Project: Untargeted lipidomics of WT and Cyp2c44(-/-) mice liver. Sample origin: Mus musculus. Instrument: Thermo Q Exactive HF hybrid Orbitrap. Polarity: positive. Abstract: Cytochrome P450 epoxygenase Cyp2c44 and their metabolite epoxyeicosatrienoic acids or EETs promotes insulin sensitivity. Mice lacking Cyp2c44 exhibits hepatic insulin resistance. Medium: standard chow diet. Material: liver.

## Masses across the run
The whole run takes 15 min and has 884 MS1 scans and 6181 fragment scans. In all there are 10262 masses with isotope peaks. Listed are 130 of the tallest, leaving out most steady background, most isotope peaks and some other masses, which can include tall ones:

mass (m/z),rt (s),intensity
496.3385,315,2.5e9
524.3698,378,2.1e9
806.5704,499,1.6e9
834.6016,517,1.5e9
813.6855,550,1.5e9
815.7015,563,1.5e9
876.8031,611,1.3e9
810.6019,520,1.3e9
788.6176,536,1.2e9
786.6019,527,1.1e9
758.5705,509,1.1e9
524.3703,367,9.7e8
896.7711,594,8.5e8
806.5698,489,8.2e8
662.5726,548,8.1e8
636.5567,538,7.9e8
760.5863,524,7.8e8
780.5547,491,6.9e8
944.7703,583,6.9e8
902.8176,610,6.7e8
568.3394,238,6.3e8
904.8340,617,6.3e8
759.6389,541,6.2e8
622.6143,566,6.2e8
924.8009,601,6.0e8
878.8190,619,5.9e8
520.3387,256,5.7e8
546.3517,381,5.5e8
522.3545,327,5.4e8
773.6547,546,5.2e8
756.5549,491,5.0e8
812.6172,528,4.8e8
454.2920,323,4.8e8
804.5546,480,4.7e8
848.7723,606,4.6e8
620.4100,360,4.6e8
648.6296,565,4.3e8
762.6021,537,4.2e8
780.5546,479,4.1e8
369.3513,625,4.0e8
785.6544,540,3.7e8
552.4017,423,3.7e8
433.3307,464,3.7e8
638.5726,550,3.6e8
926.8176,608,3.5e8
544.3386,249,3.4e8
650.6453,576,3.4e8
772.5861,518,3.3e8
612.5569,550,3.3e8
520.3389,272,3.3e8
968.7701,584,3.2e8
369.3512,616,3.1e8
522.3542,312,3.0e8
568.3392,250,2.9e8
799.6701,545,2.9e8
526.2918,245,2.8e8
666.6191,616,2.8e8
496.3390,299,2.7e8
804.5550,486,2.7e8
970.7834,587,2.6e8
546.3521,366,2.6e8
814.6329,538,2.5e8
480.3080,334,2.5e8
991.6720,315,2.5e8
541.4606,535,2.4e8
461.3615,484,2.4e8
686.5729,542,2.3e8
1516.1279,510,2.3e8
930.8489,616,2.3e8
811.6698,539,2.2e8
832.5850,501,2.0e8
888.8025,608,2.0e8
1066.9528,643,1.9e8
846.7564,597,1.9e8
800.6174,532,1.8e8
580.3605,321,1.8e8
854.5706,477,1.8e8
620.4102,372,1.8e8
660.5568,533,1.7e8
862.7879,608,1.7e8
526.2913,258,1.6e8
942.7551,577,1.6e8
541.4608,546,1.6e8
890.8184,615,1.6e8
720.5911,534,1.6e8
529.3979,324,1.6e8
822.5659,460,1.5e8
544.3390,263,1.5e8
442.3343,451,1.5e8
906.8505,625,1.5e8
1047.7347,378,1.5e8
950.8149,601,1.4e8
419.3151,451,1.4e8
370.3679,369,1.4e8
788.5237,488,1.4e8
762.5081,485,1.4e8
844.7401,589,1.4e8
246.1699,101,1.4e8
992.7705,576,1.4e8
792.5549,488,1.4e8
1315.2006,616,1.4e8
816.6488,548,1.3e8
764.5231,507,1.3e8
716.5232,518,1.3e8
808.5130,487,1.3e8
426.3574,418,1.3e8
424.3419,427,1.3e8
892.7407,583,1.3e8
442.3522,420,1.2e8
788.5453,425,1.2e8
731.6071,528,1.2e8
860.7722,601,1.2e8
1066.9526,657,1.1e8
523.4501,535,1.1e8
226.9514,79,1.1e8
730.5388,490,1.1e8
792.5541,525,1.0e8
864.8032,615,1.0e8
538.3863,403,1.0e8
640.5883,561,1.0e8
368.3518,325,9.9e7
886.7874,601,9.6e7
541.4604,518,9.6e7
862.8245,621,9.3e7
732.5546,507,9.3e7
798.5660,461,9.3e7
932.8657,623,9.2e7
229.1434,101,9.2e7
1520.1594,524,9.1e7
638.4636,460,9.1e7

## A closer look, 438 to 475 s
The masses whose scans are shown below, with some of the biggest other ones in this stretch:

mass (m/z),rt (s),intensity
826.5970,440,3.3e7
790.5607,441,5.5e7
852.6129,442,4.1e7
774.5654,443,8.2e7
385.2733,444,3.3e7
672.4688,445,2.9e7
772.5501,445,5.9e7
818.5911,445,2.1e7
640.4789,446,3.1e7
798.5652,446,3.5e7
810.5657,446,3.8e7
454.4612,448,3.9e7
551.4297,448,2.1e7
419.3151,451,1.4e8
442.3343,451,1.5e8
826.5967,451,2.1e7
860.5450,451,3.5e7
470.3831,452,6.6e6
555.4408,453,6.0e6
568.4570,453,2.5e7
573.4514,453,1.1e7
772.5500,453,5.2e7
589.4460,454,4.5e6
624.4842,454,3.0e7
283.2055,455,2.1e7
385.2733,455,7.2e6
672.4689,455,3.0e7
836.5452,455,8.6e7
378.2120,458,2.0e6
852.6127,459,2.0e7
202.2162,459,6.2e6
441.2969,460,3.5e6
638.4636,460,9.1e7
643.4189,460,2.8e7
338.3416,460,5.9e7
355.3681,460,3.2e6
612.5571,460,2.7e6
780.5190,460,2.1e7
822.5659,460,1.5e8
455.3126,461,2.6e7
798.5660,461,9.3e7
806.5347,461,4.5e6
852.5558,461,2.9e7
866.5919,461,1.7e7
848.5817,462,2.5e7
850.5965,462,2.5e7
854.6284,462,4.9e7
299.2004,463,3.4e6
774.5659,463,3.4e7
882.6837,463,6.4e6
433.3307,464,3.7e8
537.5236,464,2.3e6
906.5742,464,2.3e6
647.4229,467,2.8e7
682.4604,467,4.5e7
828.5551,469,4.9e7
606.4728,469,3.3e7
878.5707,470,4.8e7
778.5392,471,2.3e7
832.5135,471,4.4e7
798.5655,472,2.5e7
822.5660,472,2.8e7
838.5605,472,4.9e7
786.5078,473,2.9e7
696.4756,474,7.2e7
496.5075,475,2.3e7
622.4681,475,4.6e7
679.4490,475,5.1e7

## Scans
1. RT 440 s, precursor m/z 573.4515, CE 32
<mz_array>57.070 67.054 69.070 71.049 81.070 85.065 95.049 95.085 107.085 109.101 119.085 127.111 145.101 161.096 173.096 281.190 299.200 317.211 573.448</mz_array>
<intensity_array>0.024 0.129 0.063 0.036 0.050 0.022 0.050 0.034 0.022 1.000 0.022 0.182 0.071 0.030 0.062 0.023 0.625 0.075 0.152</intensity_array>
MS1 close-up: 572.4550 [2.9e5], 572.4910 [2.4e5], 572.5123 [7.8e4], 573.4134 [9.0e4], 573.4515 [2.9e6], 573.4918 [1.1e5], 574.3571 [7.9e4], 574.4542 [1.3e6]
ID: Ion formula C36H61O5+; adduct and structure open.
Annotated peaks:
- m/z 67.054 C5H7+
- m/z 69.070 C5H9+
- m/z 81.070 C6H9+
- m/z 95.049 C6H7O+
- m/z 109.101 C8H13+
- m/z 127.111 C8H15O+
- m/z 145.101 C11H13+
- m/z 173.096 C12H13O+
- m/z 299.200 C20H27O2+
- m/z 317.211 C20H29O3+
- m/z 573.448 C36H61O5+ (precursor)

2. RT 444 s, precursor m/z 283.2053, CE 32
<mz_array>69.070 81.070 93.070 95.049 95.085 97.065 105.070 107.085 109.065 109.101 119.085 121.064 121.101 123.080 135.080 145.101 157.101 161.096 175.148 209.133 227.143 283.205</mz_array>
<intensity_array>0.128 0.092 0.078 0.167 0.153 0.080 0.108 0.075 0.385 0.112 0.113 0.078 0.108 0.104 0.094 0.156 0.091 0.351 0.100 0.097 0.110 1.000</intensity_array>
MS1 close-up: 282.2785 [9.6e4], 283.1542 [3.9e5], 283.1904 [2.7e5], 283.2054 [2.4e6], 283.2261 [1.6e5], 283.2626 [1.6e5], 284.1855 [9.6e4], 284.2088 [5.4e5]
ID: Ion formula C20H27O+; adduct and structure open.
Annotated peaks:
- m/z 69.070 C5H9+
- m/z 81.070 C6H9+
- m/z 93.070 C7H9+
- m/z 95.049 C6H7O+
- m/z 95.085 C7H11+
- m/z 97.065 C6H9O+
- m/z 105.070 C8H9+
- m/z 107.085 C8H11+
- m/z 109.065 C7H9O+
- m/z 109.101 C8H13+
- m/z 119.085 C9H11+
- m/z 121.064 C8H9O+
- m/z 135.080 C9H11O+
- m/z 145.101 C11H13+
- m/z 157.101 C12H13+
- m/z 161.096 C11H13O+
- m/z 175.148 C13H19+
- m/z 209.133 C16H17+
- m/z 227.143 C16H19O+
- m/z 283.205 C20H27O+ (precursor)

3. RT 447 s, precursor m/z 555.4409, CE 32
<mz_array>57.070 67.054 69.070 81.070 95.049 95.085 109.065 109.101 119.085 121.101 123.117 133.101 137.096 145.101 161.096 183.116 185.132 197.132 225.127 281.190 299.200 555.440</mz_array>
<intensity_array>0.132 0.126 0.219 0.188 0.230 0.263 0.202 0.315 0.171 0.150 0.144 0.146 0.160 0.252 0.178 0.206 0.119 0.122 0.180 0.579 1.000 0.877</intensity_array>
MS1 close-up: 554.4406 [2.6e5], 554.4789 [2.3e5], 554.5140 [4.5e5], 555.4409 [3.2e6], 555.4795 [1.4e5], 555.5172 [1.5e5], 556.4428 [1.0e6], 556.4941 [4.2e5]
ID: Ion formula C36H59O4+; adduct and structure open.
Annotated peaks:
- m/z 57.070 C4H9+
- m/z 67.054 C5H7+
- m/z 69.070 C5H9+
- m/z 81.070 C6H9+
- m/z 95.049 C6H7O+
- m/z 95.085 C7H11+
- m/z 109.065 C7H9O+
- m/z 109.101 C8H13+
- m/z 119.085 C9H11+
- m/z 133.101 C10H13+
- m/z 137.096 C9H13O+
- m/z 145.101 C11H13+
- m/z 161.096 C11H13O+
- m/z 183.116 C14H15+
- m/z 185.132 C14H17+
- m/z 197.132 C15H17+
- m/z 225.127 C16H17O+
- m/z 281.190 C20H25O+
- m/z 299.200 C20H27O2+
- m/z 555.440 C36H59O4+ (precursor)

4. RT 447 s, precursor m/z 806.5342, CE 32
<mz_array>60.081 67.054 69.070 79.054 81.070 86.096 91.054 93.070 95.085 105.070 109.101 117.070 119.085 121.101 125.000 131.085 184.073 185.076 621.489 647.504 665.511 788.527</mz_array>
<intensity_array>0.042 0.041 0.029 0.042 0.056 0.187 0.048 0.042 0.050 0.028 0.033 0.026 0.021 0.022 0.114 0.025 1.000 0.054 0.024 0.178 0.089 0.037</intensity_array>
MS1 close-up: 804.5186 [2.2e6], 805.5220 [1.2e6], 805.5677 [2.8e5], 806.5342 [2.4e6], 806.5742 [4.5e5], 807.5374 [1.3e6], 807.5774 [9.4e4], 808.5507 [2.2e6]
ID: Ion formula C45H77NO9P+; adduct and structure open. Class: Glycerophospholipids.
Annotated peaks:
- m/z 60.081 C3H10N+
- m/z 67.054 C5H7+
- m/z 79.054 C6H7+
- m/z 81.070 C6H9+
- m/z 86.096 C5H12N+
- m/z 91.054 C7H7+
- m/z 93.070 C7H9+
- m/z 95.085 C7H11+
- m/z 125.000 C2H6O4P+
- m/z 184.073 C5H15NO4P+

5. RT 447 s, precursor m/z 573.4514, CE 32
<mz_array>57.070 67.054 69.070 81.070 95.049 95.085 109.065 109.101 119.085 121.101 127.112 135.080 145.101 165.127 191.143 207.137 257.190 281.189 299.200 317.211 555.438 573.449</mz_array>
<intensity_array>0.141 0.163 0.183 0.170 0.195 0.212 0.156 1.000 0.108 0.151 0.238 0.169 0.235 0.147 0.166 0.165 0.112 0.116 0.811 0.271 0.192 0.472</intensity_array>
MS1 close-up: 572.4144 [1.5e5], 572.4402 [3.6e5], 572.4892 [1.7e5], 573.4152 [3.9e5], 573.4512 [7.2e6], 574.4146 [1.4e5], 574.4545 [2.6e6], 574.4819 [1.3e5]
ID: Ion formula C36H61O5+; adduct and structure open.
Annotated peaks:
- m/z 57.070 C4H9+
- m/z 67.054 C5H7+
- m/z 69.070 C5H9+
- m/z 81.070 C6H9+
- m/z 95.049 C6H7O+
- m/z 95.085 C7H11+
- m/z 109.065 C7H9O+
- m/z 109.101 C8H13+
- m/z 119.085 C9H11+
- m/z 127.112 C8H15O+
- m/z 135.080 C9H11O+
- m/z 145.101 C11H13+
- m/z 165.127 C11H17O+
- m/z 191.143 C13H19O+
- m/z 207.137 C13H19O2+
- m/z 257.190 C18H25O+
- m/z 281.189 C20H25O+
- m/z 299.200 C20H27O2+
- m/z 317.211 C20H29O3+
- m/z 555.438 C36H59O4+
- m/z 573.449 C36H61O5+ (precursor)

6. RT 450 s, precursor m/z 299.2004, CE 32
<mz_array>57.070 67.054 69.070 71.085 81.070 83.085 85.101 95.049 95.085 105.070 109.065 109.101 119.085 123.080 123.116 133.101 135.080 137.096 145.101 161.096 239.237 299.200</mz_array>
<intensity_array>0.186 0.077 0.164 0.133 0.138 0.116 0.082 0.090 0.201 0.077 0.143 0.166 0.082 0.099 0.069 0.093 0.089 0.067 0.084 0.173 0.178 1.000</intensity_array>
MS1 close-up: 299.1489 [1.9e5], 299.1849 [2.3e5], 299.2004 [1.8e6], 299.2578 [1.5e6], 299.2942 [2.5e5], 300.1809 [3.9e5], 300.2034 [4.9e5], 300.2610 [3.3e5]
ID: Ion formula C20H27O2+; adduct and structure open.
Annotated peaks:
- m/z 57.070 C4H9+
- m/z 67.054 C5H7+
- m/z 69.070 C5H9+
- m/z 71.085 C5H11+
- m/z 81.070 C6H9+
- m/z 83.085 C6H11+
- m/z 85.101 C6H13+
- m/z 95.049 C6H7O+
- m/z 95.085 C7H11+
- m/z 105.070 C8H9+
- m/z 109.065 C7H9O+
- m/z 109.101 C8H13+
- m/z 119.085 C9H11+
- m/z 133.101 C10H13+
- m/z 135.080 C9H11O+
- m/z 137.096 C9H13O+
- m/z 145.101 C11H13+
- m/z 161.096 C11H13O+
- m/z 299.200 C20H27O2+ (precursor)

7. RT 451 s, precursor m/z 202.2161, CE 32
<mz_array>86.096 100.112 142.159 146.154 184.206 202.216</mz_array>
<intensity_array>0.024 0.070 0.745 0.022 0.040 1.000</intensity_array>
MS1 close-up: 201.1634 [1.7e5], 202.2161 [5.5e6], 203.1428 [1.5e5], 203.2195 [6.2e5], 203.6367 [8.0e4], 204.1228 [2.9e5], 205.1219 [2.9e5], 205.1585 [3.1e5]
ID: Ion C12H28NO+, likely [M+H]+ of C12H27NO; structure open.
Annotated peaks:
- m/z 100.112 C6H14N+
- m/z 142.159 C9H20N+
- m/z 184.206 C12H26N+
- m/z 202.216 C12H28NO+ (precursor)
Possible structures for C12H27NO [M+H]+ (probability):
- 4-(dibutylamino)butan-2-ol, CCCCN(CCCC)CCC(C)O (in silico): 16%
- something else: 84%

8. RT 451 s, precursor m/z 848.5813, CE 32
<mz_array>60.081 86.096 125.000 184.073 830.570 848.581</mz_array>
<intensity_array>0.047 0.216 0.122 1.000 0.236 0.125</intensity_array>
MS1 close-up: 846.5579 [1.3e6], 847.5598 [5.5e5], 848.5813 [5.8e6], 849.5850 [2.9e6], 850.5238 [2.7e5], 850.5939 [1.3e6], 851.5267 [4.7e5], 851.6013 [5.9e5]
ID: Ion C48H83NO9P+, likely [M+H]+ of C48H82NO9P; structure open.
Annotated peaks:
- m/z 60.081 C3H10N+
- m/z 86.096 C5H12N+
- m/z 125.000 C2H6O4P+
- m/z 184.073 C5H15NO4P+
- m/z 830.570 C48H81NO8P+
- m/z 848.581 C48H83NO9P+ (precursor)

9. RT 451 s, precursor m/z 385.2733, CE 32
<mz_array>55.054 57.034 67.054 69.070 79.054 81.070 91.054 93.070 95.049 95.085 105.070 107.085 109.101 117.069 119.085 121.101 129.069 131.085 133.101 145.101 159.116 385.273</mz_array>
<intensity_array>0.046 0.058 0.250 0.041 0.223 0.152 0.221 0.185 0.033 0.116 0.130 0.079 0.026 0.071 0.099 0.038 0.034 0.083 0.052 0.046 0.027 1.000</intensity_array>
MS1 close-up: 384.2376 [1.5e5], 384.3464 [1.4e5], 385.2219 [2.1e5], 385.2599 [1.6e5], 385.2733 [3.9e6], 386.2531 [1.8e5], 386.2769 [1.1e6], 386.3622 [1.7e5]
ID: Ion formula C25H37O3+; adduct and structure open.
Annotated peaks:
- m/z 55.054 C4H7+
- m/z 57.034 C3H5O+
- m/z 67.054 C5H7+
- m/z 69.070 C5H9+
- m/z 79.054 C6H7+
- m/z 81.070 C6H9+
- m/z 91.054 C7H7+
- m/z 93.070 C7H9+
- m/z 95.049 C6H7O+
- m/z 95.085 C7H11+
- m/z 105.070 C8H9+
- m/z 107.085 C8H11+
- m/z 109.101 C8H13+
- m/z 117.069 C9H9+
- m/z 119.085 C9H11+
- m/z 129.069 C10H9+
- m/z 131.085 C10H11+
- m/z 133.101 C10H13+
- m/z 145.101 C11H13+
- m/z 159.116 C12H15+
- m/z 385.273 C25H37O3+ (precursor)

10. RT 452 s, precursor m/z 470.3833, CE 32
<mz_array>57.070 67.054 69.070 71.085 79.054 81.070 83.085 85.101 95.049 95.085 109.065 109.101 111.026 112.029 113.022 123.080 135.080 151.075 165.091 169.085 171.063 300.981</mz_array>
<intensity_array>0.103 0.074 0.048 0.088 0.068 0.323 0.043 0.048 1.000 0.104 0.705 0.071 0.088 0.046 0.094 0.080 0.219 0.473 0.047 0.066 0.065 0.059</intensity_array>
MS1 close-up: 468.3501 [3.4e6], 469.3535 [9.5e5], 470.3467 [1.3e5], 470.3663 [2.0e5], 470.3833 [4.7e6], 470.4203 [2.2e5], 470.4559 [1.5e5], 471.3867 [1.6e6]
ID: Best ion formula, uncertain: C27H52NO5+.
Annotated peaks:
- m/z 57.070 C4H9+
- m/z 67.054 C5H7+
- m/z 69.070 C5H9+
- m/z 71.085 C5H11+
- m/z 79.054 C6H7+
- m/z 81.070 C6H9+
- m/z 83.085 C6H11+
- m/z 85.101 C6H13+
- m/z 95.049 C6H7O+
- m/z 95.085 C7H11+
- m/z 109.065 C7H9O+
- m/z 109.101 C8H13+
- m/z 135.080 C9H11O+
- m/z 151.075 C9H11O2+
- m/z 165.091 C10H13O2+
- m/z 169.085 C9H13O3+

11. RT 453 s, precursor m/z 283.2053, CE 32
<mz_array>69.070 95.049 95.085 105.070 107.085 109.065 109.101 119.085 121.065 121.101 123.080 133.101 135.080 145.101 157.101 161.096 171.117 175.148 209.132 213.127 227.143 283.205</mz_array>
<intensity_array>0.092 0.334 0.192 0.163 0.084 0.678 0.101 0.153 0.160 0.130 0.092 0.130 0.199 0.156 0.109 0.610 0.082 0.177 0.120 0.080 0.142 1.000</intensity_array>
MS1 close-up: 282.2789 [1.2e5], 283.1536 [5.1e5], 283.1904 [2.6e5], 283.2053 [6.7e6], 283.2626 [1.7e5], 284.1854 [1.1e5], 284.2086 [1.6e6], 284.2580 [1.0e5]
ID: Ion formula C20H27O+; adduct and structure open.
Annotated peaks:
- m/z 69.070 C5H9+
- m/z 95.049 C6H7O+
- m/z 95.085 C7H11+
- m/z 105.070 C8H9+
- m/z 107.085 C8H11+
- m/z 109.065 C7H9O+
- m/z 109.101 C8H13+
- m/z 119.085 C9H11+
- m/z 121.065 C8H9O+
- m/z 133.101 C10H13+
- m/z 135.080 C9H11O+
- m/z 145.101 C11H13+
- m/z 157.101 C12H13+
- m/z 161.096 C11H13O+
- m/z 171.117 C13H15+
- m/z 175.148 C13H19+
- m/z 209.132 C16H17+
- m/z 213.127 C15H17O+
- m/z 227.143 C16H19O+
- m/z 283.205 C20H27O+ (precursor)

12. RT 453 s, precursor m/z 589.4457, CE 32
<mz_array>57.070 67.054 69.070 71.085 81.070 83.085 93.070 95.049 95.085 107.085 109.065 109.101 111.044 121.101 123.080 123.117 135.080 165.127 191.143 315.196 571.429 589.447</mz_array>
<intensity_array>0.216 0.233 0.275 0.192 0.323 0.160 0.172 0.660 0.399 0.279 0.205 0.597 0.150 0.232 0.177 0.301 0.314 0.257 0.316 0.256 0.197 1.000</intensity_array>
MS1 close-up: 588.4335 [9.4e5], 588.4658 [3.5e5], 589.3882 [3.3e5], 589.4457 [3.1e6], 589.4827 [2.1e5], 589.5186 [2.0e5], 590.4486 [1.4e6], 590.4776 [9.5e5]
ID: Ion formula C36H61O6+; adduct and structure open.
Annotated peaks:
- m/z 57.070 C4H9+
- m/z 67.054 C5H7+
- m/z 69.070 C5H9+
- m/z 71.085 C5H11+
- m/z 81.070 C6H9+
- m/z 83.085 C6H11+
- m/z 93.070 C7H9+
- m/z 95.049 C6H7O+
- m/z 95.085 C7H11+
- m/z 107.085 C8H11+
- m/z 109.065 C7H9O+
- m/z 109.101 C8H13+
- m/z 111.044 C6H7O2+
- m/z 135.080 C9H11O+
- m/z 165.127 C11H17O+
- m/z 191.143 C13H19O+
- m/z 315.196 C20H27O3+
- m/z 589.447 C36H61O6+ (precursor)

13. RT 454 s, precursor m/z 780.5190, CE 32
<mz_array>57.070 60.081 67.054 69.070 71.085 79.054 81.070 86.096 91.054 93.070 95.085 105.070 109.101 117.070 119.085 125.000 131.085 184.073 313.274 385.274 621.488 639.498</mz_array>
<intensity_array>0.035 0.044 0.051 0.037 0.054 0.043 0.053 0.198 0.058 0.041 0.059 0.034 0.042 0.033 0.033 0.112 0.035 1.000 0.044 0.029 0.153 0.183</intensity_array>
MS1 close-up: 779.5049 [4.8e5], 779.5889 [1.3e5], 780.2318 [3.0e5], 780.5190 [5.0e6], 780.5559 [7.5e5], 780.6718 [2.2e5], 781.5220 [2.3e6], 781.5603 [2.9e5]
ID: Ion formula C43H75NO9P+; adduct and structure open. Class: Glycerophospholipids.
Annotated peaks:
- m/z 60.081 C3H10N+
- m/z 67.054 C5H7+
- m/z 71.085 C5H11+
- m/z 79.054 C6H7+
- m/z 81.070 C6H9+
- m/z 86.096 C5H12N+
- m/z 91.054 C7H7+
- m/z 93.070 C7H9+
- m/z 95.085 C7H11+
- m/z 109.101 C8H13+
- m/z 125.000 C2H6O4P+
- m/z 184.073 C5H15NO4P+
- m/z 313.274 C19H37O3+
- m/z 639.498 C41H67O5+

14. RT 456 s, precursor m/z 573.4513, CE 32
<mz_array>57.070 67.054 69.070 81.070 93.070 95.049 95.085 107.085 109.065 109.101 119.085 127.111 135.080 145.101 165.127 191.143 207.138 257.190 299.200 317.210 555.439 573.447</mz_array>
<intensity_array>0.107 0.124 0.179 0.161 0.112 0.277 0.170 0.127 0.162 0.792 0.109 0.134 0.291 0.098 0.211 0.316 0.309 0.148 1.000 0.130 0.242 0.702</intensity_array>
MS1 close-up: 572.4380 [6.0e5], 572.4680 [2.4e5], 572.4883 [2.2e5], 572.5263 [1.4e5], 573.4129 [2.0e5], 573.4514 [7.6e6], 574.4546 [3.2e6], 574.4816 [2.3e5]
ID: Ion formula C36H61O5+; adduct and structure open.
Annotated peaks:
- m/z 57.070 C4H9+
- m/z 67.054 C5H7+
- m/z 69.070 C5H9+
- m/z 81.070 C6H9+
- m/z 93.070 C7H9+
- m/z 95.049 C6H7O+
- m/z 95.085 C7H11+
- m/z 107.085 C8H11+
- m/z 109.065 C7H9O+
- m/z 109.101 C8H13+
- m/z 119.085 C9H11+
- m/z 127.111 C8H15O+
- m/z 135.080 C9H11O+
- m/z 145.101 C11H13+
- m/z 165.127 C11H17O+
- m/z 191.143 C13H19O+
- m/z 207.138 C13H19O2+
- m/z 257.190 C18H25O+
- m/z 299.200 C20H27O2+
- m/z 317.210 C20H29O3+
- m/z 555.439 C36H59O4+
- m/z 573.447 C36H61O5+ (precursor)

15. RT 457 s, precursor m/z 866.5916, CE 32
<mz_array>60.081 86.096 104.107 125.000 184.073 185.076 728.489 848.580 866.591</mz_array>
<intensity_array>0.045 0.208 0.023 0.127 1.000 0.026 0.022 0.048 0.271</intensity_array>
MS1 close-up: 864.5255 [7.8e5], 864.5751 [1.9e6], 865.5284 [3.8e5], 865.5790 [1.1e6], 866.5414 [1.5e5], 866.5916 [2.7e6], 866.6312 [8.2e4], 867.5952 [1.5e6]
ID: Tentatively the lipid PC 40:6;O2 (C48H84NO10P, [M+H]+).
Annotated peaks:
- m/z 60.081 C3H10N+
- m/z 86.096 C5H12N+
- m/z 125.000 C2H6O4P+
- m/z 184.073 C5H15NO4P+
- m/z 848.580 C48H83NO9P+
- m/z 866.591 C48H85NO10P+ (precursor)

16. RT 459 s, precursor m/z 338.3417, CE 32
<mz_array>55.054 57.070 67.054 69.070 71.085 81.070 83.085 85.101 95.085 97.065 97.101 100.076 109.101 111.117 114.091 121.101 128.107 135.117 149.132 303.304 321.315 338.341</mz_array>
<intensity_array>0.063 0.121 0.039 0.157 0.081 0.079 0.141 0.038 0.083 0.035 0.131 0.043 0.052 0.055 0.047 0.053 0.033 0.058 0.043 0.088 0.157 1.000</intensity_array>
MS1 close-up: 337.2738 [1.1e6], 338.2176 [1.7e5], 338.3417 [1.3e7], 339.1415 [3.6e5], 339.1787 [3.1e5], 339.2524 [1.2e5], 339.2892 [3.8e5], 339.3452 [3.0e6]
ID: [M+H]+ of FA 22:1 amide, C22H43NO; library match, given at the level the spectrum supports. Compound class: fatty acid amide.
Annotated peaks:
- m/z 55.054 C4H7+
- m/z 57.070 C4H9+
- m/z 67.054 C5H7+
- m/z 69.070 C5H9+
- m/z 71.085 C5H11+
- m/z 81.070 C6H9+
- m/z 83.085 C6H11+
- m/z 85.101 C6H13+
- m/z 95.085 C7H11+
- m/z 97.065 C6H9O+
- m/z 97.101 C7H13+
- m/z 100.076 C5H10NO+
- m/z 109.101 C8H13+
- m/z 111.117 C8H15+
- m/z 114.091 C6H12NO+
- m/z 128.107 C7H14NO+
- m/z 135.117 C10H15+
- m/z 149.132 C11H17+
- m/z 303.304 C22H39+
- m/z 321.315 C22H41O+
- m/z 338.341 C22H44NO+ (precursor)

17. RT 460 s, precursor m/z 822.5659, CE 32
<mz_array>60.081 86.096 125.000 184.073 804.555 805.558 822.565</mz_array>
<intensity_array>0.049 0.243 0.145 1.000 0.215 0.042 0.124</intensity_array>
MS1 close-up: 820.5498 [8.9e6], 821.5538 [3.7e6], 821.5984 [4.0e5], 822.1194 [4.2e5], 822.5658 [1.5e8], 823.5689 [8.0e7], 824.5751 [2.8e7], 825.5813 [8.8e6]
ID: Ion C46H81NO9P+, likely [M+H]+ of C46H80NO9P; structure open. Class: Glycerophospholipids.
Annotated peaks:
- m/z 60.081 C3H10N+
- m/z 86.096 C5H12N+
- m/z 125.000 C2H6O4P+
- m/z 184.073 C5H15NO4P+
- m/z 804.555 C46H79NO8P+
- m/z 822.565 C46H81NO9P+ (precursor)

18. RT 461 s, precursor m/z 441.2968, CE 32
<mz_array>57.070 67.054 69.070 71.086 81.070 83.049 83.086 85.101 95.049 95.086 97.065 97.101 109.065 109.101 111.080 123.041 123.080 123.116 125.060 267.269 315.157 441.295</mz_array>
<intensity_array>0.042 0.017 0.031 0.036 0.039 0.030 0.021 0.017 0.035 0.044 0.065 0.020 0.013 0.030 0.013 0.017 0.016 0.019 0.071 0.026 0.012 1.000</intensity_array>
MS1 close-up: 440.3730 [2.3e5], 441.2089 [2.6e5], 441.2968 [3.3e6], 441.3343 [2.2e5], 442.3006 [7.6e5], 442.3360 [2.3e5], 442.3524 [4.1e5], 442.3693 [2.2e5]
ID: [M+Na]+ of C26H42O4; a weak lead is Diisononyl phthalate, CC(C)CCCCCCOC(=O)c1ccccc1C(=O)OCCCCCCC(C)C or something close to it. This ion alone may not settle the call.
Annotated peaks:
- m/z 57.070 C4H9+
- m/z 67.054 C5H7+
- m/z 69.070 C5H9+
- m/z 71.086 C5H11+
- m/z 81.070 C6H9+
- m/z 83.049 C5H7O+
- m/z 83.086 C6H11+
- m/z 85.101 C6H13+
- m/z 95.049 C6H7O+
- m/z 95.086 C7H11+
- m/z 97.065 C6H9O+
- m/z 97.101 C7H13+
- m/z 109.065 C7H9O+
- m/z 109.101 C8H13+
- m/z 111.080 C7H11O+
- m/z 123.041 C5H8NaO2+
- m/z 125.060 C7H9O2+
- m/z 267.269 C18H35O+
- m/z 315.157 C17H24NaO4+
- m/z 441.295 C26H42NaO4+ (precursor)

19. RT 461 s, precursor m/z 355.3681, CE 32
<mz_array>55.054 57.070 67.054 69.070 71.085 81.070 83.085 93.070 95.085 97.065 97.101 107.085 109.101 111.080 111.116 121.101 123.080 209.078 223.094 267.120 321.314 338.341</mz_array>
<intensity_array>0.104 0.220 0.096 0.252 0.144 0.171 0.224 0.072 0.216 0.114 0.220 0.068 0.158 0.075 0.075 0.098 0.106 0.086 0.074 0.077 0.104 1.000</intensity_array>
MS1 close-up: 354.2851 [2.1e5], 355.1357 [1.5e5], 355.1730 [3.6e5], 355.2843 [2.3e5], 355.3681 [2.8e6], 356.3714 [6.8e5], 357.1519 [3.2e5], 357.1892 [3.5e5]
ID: Appears at about the same time as scan 16, and the two masses fit one molecule, C22H43NO, as [M+H]+ there and [M+NH4]+ here. Tentatively the lipid FA 22:1 amide (C22H43NO, [M+NH4]+).
Annotated peaks:
- m/z 55.054 C4H7+
- m/z 57.070 C4H9+
- m/z 67.054 C5H7+
- m/z 69.070 C5H9+
- m/z 71.085 C5H11+
- m/z 81.070 C6H9+
- m/z 83.085 C6H11+
- m/z 93.070 C7H9+
- m/z 95.085 C7H11+
- m/z 97.065 C6H9O+
- m/z 97.101 C7H13+
- m/z 107.085 C8H11+
- m/z 109.101 C8H13+
- m/z 111.080 C7H11O+
- m/z 111.116 C8H15+
- m/z 338.341 C22H44NO+

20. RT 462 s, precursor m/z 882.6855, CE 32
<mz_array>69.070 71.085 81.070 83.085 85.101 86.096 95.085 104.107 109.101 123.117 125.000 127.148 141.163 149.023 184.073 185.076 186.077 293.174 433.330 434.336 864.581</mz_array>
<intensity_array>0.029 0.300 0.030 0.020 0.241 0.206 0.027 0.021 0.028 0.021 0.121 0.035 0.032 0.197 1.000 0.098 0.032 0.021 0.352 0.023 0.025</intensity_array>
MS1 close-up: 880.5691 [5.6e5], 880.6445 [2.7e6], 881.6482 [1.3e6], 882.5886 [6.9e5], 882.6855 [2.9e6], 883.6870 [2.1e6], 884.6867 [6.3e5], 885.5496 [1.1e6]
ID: Fragments with one fitting formula: 86.096 C5H12N+, 85.101 C6H13+, 71.085 C5H11+.

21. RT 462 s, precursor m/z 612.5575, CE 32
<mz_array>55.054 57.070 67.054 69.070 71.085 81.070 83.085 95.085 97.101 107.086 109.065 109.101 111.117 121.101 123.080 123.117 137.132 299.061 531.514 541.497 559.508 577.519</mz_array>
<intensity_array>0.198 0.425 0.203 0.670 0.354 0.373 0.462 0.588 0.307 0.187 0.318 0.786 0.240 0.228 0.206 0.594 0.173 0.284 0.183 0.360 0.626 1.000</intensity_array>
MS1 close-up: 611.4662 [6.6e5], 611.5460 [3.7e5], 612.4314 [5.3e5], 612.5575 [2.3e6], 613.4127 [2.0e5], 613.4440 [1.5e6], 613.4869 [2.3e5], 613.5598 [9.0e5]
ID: Best ion formula, uncertain: C37H74NO5+.
Annotated peaks:
- m/z 55.054 C4H7+
- m/z 57.070 C4H9+
- m/z 67.054 C5H7+
- m/z 69.070 C5H9+
- m/z 71.085 C5H11+
- m/z 81.070 C6H9+
- m/z 83.085 C6H11+
- m/z 95.085 C7H11+
- m/z 97.101 C7H13+
- m/z 107.086 C8H11+
- m/z 109.065 C7H9O+
- m/z 109.101 C8H13+
- m/z 111.117 C8H15+
- m/z 137.132 C10H17+
- m/z 531.514 C36H67O2+
- m/z 541.497 C37H65O2+
- m/z 559.508 C37H67O3+
- m/z 577.519 C37H69O4+

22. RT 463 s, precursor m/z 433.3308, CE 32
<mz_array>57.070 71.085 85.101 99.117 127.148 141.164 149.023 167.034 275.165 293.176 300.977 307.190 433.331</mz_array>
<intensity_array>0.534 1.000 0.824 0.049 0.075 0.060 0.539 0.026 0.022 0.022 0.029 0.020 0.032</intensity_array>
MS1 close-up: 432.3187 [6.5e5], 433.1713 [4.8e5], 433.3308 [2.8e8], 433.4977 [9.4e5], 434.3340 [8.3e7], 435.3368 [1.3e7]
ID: Ion formula C27H45O4+; adduct and structure open. Class: Benzene and substituted derivatives.
Annotated peaks:
- m/z 57.070 C4H9+
- m/z 71.085 C5H11+
- m/z 85.101 C6H13+
- m/z 99.117 C7H15+
- m/z 127.148 C9H19+
- m/z 141.164 C10H21+
- m/z 149.023 C8H5O3+
- m/z 433.331 C27H45O4+ (precursor)

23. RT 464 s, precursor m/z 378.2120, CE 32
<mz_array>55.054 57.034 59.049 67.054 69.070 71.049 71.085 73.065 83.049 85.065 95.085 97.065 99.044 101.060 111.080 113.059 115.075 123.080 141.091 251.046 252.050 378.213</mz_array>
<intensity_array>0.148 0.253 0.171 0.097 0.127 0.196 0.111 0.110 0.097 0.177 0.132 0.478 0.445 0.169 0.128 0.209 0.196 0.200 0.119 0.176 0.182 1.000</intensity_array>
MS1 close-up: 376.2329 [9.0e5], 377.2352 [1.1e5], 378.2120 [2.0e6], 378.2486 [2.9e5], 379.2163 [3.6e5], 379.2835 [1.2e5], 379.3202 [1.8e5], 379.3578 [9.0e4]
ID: Ion C17H32NO8+, likely [M+NH4]+ of C17H28O8; structure open. This scan alone may not settle the call.
Annotated peaks:
- m/z 55.054 C4H7+
- m/z 57.034 C3H5O+
- m/z 59.049 C3H7O+
- m/z 67.054 C5H7+
- m/z 69.070 C5H9+
- m/z 71.049 C4H7O+
- m/z 71.085 C5H11+
- m/z 73.065 C4H9O+
- m/z 83.049 C5H7O+
- m/z 85.065 C5H9O+
- m/z 95.085 C7H11+
- m/z 97.065 C6H9O+
- m/z 99.044 C5H7O2+
- m/z 101.060 C5H9O2+
- m/z 111.080 C7H11O+
- m/z 113.059 C6H9O2+
- m/z 115.075 C6H11O2+
- m/z 141.091 C8H13O2+
- m/z 378.213 C17H32NO8+ (precursor)

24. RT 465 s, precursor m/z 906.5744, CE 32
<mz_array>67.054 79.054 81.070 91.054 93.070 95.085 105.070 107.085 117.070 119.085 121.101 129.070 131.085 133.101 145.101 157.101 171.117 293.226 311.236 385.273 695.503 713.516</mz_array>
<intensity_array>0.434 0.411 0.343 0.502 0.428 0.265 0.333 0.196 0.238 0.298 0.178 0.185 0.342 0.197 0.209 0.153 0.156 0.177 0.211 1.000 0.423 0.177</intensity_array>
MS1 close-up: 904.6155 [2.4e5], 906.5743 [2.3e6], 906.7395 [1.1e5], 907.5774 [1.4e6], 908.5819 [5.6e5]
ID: Fragments with one fitting formula: 171.117 C13H15+, 157.101 C12H13+, 145.101 C11H13+, 133.101 C10H13+, 131.085 C10H11+, 129.070 C10H9+, 119.085 C9H11+, 117.070 C9H9+, 107.085 C8H11+, 105.070 C8H9+, 95.085 C7H11+, 93.070 C7H9+, 91.054 C7H7+, 81.070 C6H9+, 79.054 C6H7+, 67.054 C5H7+. Possible markers: 91.054 (benzyl or tropylium).

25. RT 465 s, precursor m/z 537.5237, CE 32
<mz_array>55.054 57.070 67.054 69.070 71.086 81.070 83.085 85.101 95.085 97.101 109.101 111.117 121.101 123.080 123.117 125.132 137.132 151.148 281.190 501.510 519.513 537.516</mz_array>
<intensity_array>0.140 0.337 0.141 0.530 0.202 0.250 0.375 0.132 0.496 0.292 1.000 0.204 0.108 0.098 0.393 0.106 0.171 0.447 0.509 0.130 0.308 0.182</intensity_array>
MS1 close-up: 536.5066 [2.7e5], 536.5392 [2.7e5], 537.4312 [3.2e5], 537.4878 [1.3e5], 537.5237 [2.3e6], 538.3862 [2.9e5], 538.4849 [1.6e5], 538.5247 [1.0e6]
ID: Best formula C35H68O3 as [M+H]+; not identified further.
Annotated peaks:
- m/z 55.054 C4H7+
- m/z 57.070 C4H9+
- m/z 67.054 C5H7+
- m/z 69.070 C5H9+
- m/z 71.086 C5H11+
- m/z 81.070 C6H9+
- m/z 83.085 C6H11+
- m/z 85.101 C6H13+
- m/z 95.085 C7H11+
- m/z 97.101 C7H13+
- m/z 109.101 C8H13+
- m/z 111.117 C8H15+
- m/z 125.132 C9H17+
- m/z 137.132 C10H17+
- m/z 151.148 C11H19+
- m/z 519.513 C35H67O2+

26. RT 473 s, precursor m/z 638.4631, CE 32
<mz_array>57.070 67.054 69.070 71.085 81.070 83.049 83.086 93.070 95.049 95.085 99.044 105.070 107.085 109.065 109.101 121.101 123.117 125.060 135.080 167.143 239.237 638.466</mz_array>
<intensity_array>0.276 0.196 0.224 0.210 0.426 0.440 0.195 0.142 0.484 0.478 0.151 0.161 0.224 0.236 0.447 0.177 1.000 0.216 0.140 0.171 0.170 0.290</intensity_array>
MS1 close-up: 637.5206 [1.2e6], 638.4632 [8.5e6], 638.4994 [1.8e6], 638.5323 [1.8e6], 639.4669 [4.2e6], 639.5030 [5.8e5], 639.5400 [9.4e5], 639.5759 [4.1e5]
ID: Ion C36H64NO8+, likely [M+NH4]+ of C36H60O8; structure open.
Annotated peaks:
- m/z 57.070 C4H9+
- m/z 67.054 C5H7+
- m/z 69.070 C5H9+
- m/z 71.085 C5H11+
- m/z 81.070 C6H9+
- m/z 83.049 C5H7O+
- m/z 83.086 C6H11+
- m/z 93.070 C7H9+
- m/z 95.049 C6H7O+
- m/z 95.085 C7H11+
- m/z 99.044 C5H7O2+
- m/z 105.070 C8H9+
- m/z 107.085 C8H11+
- m/z 109.065 C7H9O+
- m/z 109.101 C8H13+
- m/z 125.060 C7H9O2+
- m/z 135.080 C9H11O+
- m/z 167.143 C11H19O+
- m/z 239.237 C16H31O+
- m/z 638.466 C36H64NO8+ (precursor)

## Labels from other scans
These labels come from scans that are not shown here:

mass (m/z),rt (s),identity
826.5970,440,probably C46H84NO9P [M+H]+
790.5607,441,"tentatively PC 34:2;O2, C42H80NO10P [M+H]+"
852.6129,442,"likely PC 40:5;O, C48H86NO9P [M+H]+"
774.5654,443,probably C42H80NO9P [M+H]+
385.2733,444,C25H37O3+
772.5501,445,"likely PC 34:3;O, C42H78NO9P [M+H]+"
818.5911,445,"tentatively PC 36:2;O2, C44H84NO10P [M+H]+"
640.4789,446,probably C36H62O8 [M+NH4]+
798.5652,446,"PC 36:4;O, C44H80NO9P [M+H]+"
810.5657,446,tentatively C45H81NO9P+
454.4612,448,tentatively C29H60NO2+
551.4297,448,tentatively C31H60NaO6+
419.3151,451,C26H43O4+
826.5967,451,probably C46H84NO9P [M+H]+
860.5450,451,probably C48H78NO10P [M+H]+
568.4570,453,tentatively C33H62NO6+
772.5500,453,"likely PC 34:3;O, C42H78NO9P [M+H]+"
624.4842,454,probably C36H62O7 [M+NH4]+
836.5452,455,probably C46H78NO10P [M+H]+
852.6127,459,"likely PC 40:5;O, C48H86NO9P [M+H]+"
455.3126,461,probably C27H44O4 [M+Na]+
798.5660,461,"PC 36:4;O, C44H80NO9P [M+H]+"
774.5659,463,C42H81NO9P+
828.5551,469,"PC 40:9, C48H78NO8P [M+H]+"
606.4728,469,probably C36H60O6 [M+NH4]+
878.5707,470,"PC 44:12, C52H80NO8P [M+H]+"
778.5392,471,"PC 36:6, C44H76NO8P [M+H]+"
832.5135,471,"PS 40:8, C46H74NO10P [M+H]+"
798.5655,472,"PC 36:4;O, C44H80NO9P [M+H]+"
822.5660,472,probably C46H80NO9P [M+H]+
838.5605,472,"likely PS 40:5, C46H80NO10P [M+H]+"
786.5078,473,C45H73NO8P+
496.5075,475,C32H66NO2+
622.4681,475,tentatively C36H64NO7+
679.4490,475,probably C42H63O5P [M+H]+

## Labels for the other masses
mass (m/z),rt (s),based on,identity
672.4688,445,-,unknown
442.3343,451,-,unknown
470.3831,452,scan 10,tentatively C27H52NO5+
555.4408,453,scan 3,C36H59O4+
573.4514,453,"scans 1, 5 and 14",C36H61O5+
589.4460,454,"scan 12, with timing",probably [M+H-H2O]+ of the molecule that gives 624.4842 (C36H62O7)
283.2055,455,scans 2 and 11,C20H27O+
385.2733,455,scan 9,C25H37O3+
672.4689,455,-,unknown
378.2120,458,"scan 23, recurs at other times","probably C17H28O8 [M+NH4]+ (perhaps background, or a peak's tail)"
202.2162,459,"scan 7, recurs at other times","probably C12H27NO [M+H]+ (perhaps background, or a peak's tail)"
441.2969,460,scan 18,"tentatively Diisononyl phthalate or an isomer, C26H42O4 [M+Na]+, usually a lab contaminant"
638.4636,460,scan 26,probably C36H60O8 [M+NH4]+
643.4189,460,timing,probably [M+Na]+ of the molecule that gives 638.4636 (C36H60O8)
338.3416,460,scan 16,"putatively FA 22:1 amide, C22H43NO [M+H]+, usually a lab contaminant"
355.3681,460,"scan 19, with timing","probably [M+NH4]+ of the molecule that gives 338.3416 (putatively FA 22:1 amide), usually a lab contaminant"
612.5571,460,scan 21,tentatively C37H74NO5+
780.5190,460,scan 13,C43H75NO9P+
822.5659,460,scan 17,probably C46H80NO9P [M+H]+
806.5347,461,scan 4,C45H77NO9P+
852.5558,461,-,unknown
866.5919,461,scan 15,"tentatively PC 40:6;O2, C48H84NO10P [M+H]+"
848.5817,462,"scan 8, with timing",probably [M+H-H2O]+ of the molecule that gives 866.5919 (tentatively PC 40:6;O2)
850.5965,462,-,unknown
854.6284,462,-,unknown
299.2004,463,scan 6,C20H27O2+
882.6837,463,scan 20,unknown
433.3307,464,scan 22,C27H45O4+
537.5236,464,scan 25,probably C35H68O3 [M+H]+
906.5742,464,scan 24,unknown
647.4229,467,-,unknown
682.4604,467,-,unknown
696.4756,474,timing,probably [M+NH4]+ of the molecule that gives 679.4490 (C42H63O5P)

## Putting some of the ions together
- At 454 s, 2 masses probably come from one molecule, C36H62O7: 624.4842 [M+NH4]+ and 589.4460 [M+H-H2O]+.
- At 460 s, 2 masses probably come from one molecule, C36H60O8: 638.4636 [M+NH4]+ and 643.4189 [M+Na]+.
- At 460 s, 2 masses probably come from one molecule, putatively FA 22:1 amide (C22H43NO), usually a lab contaminant: 338.3416 [M+H]+ and 355.3681 [M+NH4]+.
- At 461 s, 2 masses probably come from one molecule, tentatively PC 40:6;O2 (C48H84NO10P): 866.5919 [M+H]+ and 848.5817 [M+H-H2O]+.
- At 475 s, 2 masses probably come from one molecule, C42H63O5P: 679.4490 [M+H]+ and 696.4756 [M+NH4]+.